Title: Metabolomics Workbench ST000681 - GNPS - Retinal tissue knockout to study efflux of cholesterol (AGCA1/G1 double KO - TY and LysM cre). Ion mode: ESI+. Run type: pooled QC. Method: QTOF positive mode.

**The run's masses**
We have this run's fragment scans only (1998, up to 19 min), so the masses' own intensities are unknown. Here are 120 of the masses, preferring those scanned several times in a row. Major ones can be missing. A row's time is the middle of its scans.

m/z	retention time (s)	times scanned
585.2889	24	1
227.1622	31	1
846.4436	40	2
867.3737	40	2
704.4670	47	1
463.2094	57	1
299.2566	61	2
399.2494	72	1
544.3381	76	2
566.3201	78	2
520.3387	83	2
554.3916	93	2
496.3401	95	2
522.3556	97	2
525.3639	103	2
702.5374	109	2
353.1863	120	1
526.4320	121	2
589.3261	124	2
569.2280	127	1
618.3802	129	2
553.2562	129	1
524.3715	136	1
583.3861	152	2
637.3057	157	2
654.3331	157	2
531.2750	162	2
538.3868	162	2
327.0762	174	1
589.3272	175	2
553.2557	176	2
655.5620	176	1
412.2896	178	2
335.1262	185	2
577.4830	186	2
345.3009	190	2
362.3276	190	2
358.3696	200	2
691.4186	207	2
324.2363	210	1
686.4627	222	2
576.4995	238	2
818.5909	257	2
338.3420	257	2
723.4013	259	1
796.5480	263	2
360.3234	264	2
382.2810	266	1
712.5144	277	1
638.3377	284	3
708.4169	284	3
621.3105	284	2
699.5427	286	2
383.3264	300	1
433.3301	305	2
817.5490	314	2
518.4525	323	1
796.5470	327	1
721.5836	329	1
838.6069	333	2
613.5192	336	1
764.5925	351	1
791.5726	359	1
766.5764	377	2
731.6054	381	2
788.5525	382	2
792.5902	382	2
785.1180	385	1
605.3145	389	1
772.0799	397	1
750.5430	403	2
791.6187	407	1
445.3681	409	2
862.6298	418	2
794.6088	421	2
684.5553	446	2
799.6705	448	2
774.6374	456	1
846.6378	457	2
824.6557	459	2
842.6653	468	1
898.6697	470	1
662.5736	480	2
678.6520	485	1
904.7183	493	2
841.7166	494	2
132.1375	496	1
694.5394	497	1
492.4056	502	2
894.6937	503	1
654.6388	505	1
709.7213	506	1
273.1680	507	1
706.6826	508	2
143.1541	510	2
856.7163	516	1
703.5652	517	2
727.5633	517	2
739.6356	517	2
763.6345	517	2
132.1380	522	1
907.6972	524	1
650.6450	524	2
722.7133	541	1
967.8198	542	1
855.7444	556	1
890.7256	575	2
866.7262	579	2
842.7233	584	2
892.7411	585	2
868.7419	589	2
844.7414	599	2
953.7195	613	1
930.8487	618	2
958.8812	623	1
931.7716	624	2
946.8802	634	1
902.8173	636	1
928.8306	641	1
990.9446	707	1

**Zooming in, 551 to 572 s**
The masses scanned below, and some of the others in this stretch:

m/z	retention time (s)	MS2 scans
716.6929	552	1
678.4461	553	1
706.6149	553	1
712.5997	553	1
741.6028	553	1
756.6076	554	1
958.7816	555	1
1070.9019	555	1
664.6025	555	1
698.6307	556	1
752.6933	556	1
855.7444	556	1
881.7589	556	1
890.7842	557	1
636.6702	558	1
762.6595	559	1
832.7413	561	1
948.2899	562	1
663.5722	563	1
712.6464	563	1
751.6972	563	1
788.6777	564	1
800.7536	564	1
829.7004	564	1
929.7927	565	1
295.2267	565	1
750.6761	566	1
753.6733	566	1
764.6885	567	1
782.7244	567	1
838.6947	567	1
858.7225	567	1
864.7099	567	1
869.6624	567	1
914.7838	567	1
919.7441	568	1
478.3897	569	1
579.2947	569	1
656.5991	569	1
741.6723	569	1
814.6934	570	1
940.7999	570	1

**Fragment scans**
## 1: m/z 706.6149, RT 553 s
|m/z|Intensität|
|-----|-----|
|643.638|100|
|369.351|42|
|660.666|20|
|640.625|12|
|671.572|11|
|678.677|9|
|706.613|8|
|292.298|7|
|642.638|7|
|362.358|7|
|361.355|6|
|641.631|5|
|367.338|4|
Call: The ion is C47H80NO3+. Some main peaks are unassigned, so the spectrum may be mixed.

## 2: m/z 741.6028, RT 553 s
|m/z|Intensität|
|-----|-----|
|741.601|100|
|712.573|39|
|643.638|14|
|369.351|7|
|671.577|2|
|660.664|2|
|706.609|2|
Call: Tentative composition C45H82NaO6+. This scan alone may not settle the call.

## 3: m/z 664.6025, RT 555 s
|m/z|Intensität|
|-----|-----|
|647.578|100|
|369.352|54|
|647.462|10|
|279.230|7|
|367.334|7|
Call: Fragments are those of a cholesteryl ester. Mass fits CE 18:3, C45H74O2, as [M+NH4]+. Double-bond position and branching are not determined.
Annotated peaks: 647.578 C45H75O2+ (loss of NH3); 369.352 C27H45+; 367.334 C27H43+; 279.230 C18H31O2+

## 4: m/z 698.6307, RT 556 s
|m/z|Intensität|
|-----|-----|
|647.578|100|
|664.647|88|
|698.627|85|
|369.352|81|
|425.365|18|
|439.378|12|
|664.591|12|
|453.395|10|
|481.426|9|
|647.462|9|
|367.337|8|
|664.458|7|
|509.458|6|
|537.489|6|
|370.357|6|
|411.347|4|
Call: Tentative composition C42H84NO6+.

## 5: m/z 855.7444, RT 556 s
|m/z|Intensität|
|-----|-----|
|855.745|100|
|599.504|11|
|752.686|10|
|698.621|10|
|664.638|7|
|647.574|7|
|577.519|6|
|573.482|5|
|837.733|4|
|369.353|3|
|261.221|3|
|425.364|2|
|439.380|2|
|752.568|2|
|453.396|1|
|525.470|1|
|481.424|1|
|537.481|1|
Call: Ion C55H99O6+, likely [M+H]+ of C55H98O6; structure open. Confidence 0.79. Likely class: Glycerolipids.
Annotated peaks: 855.745 C55H99O6+ precursor; 837.733 C55H97O5+ (loss of H2O); 698.621 C46H82O4+•; 599.504 C39H67O4+; 577.519 C37H69O4+; 525.470 C36H61O2+; 481.424 C30H57O4+; 453.396 C28H53O4+; 439.380 C27H51O4+; 425.364 C26H49O4+; 369.353 C27H45+; 261.221 C18H29O+

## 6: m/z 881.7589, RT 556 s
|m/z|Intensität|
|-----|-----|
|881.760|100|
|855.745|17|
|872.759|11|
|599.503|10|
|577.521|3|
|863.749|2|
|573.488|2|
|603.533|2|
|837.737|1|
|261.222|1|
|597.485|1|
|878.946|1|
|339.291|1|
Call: Ion C57H101O6+, likely [M+H]+ of C57H100O6; structure open. Confidence 0.71.
Annotated peaks: 881.760 C57H101O6+ precursor; 863.749 C57H99O5+ (loss of H2O); 855.745 C55H99O6+ (loss of C2H2); 837.737 C55H97O5+ (loss of C2H4O); 603.533 C39H71O4+; 599.503 C39H67O4+; 597.485 C39H65O4+; 577.521 C37H69O4+; 573.488 C37H65O4+; 339.291 C21H39O3+; 261.222 C18H29O+

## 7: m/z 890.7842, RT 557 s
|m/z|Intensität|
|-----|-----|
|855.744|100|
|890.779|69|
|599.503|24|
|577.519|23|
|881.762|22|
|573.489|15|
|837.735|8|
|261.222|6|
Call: Ion C55H104NO7+, likely [M+NH4]+ of C55H100O7; structure open. Confidence 0.99. Likely class: Glycerolipids.
Annotated peaks: 890.779 C55H104NO7+ precursor; 855.744 C55H99O6+ (loss of H2O + NH3); 837.735 C55H97O5+ (loss of 2 H2O + NH3); 577.519 C37H69O4+; 573.489 C37H65O4+; 261.222 C18H29O+

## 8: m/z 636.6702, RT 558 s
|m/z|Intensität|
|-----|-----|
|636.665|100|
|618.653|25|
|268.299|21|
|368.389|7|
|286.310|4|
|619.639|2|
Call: [M+H]+ of C42H85NO2; a weak lead is N-[(2S,3R)-3-hydroxyoctadecan-2-yl]tetracosanamide, CCCCCCCCCCCCCCCCCCCCCCCC(=O)NC(C)C(O)CCCCCCCCCCCCCCC or something close to it. Confidence 0.53.
Annotated peaks: 636.665 C42H86NO2+ precursor; 619.639 C42H83O2+ (loss of NH3); 618.653 C42H84NO+ (loss of H2O); 368.389 C24H50NO+; 286.310 C18H40NO+; 268.299 C18H38N+

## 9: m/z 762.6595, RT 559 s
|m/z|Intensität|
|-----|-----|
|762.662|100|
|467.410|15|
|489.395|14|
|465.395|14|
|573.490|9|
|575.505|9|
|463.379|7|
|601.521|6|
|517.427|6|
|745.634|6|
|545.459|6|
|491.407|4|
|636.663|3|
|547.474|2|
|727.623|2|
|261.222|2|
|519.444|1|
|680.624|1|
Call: The ion is C47H88NO6+. Confidence 1.00. Likely class: Glycerolipids.
Annotated peaks: 762.662 C47H88NO6+ precursor; 745.634 C47H85O6+ (loss of NH3); 727.623 C47H83O5+ (loss of H2O + NH3); 601.521 C39H69O4+; 575.505 C37H67O4+; 573.490 C37H65O4+; 547.474 C35H63O4+; 545.459 C35H61O4+; 519.444 C33H59O4+; 517.427 C33H57O4+; 491.407 C31H55O4+; 489.395 C31H53O4+; 467.410 C29H55O4+; 465.395 C29H53O4+; 463.379 C29H51O4+; 261.222 C18H29O+

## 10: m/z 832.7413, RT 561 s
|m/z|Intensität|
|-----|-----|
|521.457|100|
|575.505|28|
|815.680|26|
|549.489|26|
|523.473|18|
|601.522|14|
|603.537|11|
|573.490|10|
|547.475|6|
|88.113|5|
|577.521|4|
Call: Level 3: TG 49:3 | C52H94O6 | [M+NH4]+.
Annotated peaks: 603.537 C39H71O4+; 601.522 C39H69O4+; 577.521 C37H69O4+; 575.505 C37H67O4+; 573.490 C37H65O4+; 549.489 C35H65O4+; 547.475 C35H63O4+; 523.473 C33H63O4+; 521.457 C33H61O4+; 88.113 C5H14N+

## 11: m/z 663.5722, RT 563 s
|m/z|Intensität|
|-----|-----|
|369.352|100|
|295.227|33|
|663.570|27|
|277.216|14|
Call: Ion C45H75O3+, likely [M+H]+ of C45H74O3; structure open. Confidence 1.00. Likely class: Steroids and steroid derivatives.
Annotated peaks: 663.570 C45H75O3+ precursor; 369.352 C27H45+; 295.227 C18H31O3+; 277.216 C18H29O2+
Possible structures for C45H74O3 [M+H]+ (probability): CCCCCc1oc(CCCCCCC(=O)OC2CCC3(C)C(=CCC4C3CCC3(C)C(C(C)CCCC(C)C)CCC43)C2)c(C)c1C, p=0.14; something else, p=0.86

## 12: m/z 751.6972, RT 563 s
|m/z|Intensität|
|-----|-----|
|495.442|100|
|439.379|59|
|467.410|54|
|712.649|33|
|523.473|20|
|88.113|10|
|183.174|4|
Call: Low-mass fragments fit 88.113 C5H14N+. Tentative formulas, best first: C46H91N2O5+ 0.08.

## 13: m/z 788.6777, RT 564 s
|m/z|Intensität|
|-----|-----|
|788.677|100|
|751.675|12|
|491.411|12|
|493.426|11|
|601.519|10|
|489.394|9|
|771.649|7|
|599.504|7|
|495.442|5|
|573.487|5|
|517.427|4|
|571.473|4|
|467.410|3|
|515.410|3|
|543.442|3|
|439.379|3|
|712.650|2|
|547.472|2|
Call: Level 3: TG 46:4 | C49H86O6 | [M+NH4]+.
Annotated peaks: 788.677 C49H90NO6+ precursor; 771.649 C49H87O6+ (loss of NH3); 601.519 C39H69O4+; 599.504 C39H67O4+; 573.487 C37H65O4+; 571.473 C37H63O4+; 547.472 C35H63O4+; 543.442 C35H59O4+; 517.427 C33H57O4+; 515.410 C33H55O4+; 495.442 C31H59O4+; 493.426 C31H57O4+; 491.411 C31H55O4+; 489.394 C31H53O4+; 467.410 C29H55O4+; 439.379 C27H51O4+

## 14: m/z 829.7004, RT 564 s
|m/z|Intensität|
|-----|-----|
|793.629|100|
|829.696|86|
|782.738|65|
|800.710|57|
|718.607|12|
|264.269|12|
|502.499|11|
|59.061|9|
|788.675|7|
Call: Tentative composition C51H93N2O6+. This ion alone may not settle the call. Some main peaks are unassigned, so the spectrum may be mixed.

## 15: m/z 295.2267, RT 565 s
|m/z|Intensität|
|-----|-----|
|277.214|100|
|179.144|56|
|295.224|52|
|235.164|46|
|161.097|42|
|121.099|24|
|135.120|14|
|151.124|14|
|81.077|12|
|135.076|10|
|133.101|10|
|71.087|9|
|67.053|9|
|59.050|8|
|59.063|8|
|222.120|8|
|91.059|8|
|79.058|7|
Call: Low-mass fragments fit 133.101 C10H13+, 71.087 C5H11+, 59.050 C3H7O+.

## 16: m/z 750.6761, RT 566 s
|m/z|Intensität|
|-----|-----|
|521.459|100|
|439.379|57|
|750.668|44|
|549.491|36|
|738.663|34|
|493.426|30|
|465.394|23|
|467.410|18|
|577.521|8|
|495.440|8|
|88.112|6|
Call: Low-mass fragments fit 88.112 C5H14N+. Tentative formulas, best first: C50H88NO3+ 0.53.

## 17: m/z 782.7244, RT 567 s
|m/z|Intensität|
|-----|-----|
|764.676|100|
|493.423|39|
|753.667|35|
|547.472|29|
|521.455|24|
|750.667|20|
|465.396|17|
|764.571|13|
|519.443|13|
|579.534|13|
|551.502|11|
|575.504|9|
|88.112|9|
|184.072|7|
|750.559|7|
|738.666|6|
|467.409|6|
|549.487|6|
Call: Tentative composition C48H96NO6+. Some main peaks are unassigned, so the spectrum may be mixed.

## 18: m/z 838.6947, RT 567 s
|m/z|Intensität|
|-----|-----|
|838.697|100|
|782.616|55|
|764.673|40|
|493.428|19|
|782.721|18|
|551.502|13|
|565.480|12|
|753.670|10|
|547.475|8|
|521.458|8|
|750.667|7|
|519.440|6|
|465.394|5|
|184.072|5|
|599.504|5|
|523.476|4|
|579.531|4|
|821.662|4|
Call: Tentative composition C53H92NO6+.

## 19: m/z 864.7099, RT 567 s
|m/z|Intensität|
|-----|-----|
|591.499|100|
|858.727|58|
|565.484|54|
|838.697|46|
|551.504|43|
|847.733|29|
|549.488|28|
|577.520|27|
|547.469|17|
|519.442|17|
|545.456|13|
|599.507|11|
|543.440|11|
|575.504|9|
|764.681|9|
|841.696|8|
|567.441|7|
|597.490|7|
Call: The ion is C55H94NO6+. Confidence 0.98. Likely class: Glycerolipids.
Annotated peaks: 838.697 C53H92NO6+ (loss of C2H2); 597.490 C39H65O4+; 591.499 C37H67O5+; 577.520 C37H69O4+; 575.504 C37H67O4+; 567.441 C37H59O4+; 565.484 C35H65O5+; 551.504 C35H67O4+; 549.488 C35H65O4+; 547.469 C35H63O4+; 545.456 C35H61O4+; 543.440 C35H59O4+; 519.442 C33H59O4+

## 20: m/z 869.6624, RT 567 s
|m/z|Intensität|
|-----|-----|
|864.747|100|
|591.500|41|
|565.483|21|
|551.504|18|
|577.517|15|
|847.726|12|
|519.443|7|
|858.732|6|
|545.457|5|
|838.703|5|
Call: Tentative composition C55H90NaO6+. This ion alone may not settle the call.

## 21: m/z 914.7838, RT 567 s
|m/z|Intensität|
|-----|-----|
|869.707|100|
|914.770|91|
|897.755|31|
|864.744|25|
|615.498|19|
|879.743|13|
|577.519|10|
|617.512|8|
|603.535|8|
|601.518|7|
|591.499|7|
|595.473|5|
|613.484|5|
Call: Tentative composition C57H104NO7+. The call may need more than this one scan.

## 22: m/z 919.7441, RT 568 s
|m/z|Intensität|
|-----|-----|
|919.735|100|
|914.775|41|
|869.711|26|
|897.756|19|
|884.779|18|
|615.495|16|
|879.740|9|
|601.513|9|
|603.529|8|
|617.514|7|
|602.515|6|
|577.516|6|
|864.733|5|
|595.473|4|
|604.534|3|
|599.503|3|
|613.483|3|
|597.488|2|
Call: Tentative composition C57H100NaO7+. This ion alone may not settle the call.

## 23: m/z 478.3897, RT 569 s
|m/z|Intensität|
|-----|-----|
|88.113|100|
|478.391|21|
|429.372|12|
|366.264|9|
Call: Tentative composition C29H52NO4+. Confidence 0.79. Likely class: Steroids and steroid derivatives.
Annotated peaks: 478.391 C29H52NO4+ precursor; 366.264 C21H36NO4+; 88.113 C5H14N+

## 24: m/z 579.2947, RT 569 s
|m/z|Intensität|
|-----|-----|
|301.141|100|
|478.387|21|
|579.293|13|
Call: Tentative composition C32H44NaO8+. Confidence 0.54.

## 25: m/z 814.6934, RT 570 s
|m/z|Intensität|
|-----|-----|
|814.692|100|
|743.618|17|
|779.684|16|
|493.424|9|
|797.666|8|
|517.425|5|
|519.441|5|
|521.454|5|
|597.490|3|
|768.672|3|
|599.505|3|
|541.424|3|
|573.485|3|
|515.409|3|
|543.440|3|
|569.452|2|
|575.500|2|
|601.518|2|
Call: [M+NH4]+ of TG 48:5, C51H88O6 (rule-based lipid annotation).
Annotated peaks: 814.692 C51H92NO6+ precursor; 797.666 C51H89O6+ (loss of NH3); 743.618 C47H83O6+ (loss of C4H9N); 601.518 C39H69O4+; 599.505 C39H67O4+; 597.490 C39H65O4+; 575.500 C37H67O4+; 573.485 C37H65O4+; 569.452 C37H61O4+; 543.440 C35H59O4+; 541.424 C35H57O4+; 521.454 C33H61O4+; 519.441 C33H59O4+; 517.425 C33H57O4+; 515.409 C33H55O4+; 493.424 C31H57O4+

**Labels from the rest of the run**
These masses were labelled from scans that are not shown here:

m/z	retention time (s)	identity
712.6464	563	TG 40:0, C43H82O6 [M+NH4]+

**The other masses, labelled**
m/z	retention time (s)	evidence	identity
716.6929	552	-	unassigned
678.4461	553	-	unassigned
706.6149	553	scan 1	probably C47H80NO3+ (the spectrum may be mixed)
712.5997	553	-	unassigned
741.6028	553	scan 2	tentatively C45H82NaO6+
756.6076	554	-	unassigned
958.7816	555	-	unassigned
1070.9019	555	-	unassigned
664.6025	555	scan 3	CE 18:3, C45H74O2 [M+NH4]+
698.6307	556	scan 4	tentatively C42H84NO6+
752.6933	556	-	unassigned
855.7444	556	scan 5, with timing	probably [M+H-H2O]+ of the molecule that gives 890.7842 (C55H100O7)
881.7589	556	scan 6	probably C57H100O6 [M+H]+
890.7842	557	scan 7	probably C55H100O7 [M+NH4]+
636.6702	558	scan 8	tentatively N-[(2S,3R)-3-hydroxyoctadecan-2-yl]tetracosanamide or an isomer, C42H85NO2 [M+H]+
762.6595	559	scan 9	C47H88NO6+
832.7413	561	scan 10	TG 49:3, C52H94O6 [M+NH4]+
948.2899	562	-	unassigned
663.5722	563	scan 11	probably C45H74O3 [M+H]+
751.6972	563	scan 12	unassigned
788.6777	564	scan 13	TG 46:4, C49H86O6 [M+NH4]+
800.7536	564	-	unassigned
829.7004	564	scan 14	tentatively C51H93N2O6+ (the spectrum may be mixed)
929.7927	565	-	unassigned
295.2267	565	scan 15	unassigned
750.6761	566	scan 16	unassigned
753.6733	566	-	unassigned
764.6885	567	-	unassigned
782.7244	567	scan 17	tentatively C48H96NO6+ (the spectrum may be mixed)
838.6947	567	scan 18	tentatively C53H92NO6+
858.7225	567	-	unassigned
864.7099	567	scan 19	C55H94NO6+
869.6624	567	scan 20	tentatively C55H90NaO6+
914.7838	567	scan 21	tentatively C57H104NO7+
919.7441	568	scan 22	tentatively C57H100NaO7+
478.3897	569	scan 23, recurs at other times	tentatively C29H52NO4+ (perhaps background, or a peak's tail)
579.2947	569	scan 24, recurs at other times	tentatively C32H44NaO8+ (perhaps background, or a peak's tail)
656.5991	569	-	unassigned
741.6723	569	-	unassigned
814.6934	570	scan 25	TG 48:5, C51H88O6 [M+NH4]+
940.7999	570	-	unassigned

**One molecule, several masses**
- At 557 s, 2 masses probably come from one molecule, C55H100O7: 890.7842 [M+NH4]+ and 855.7444 [M+H-H2O]+.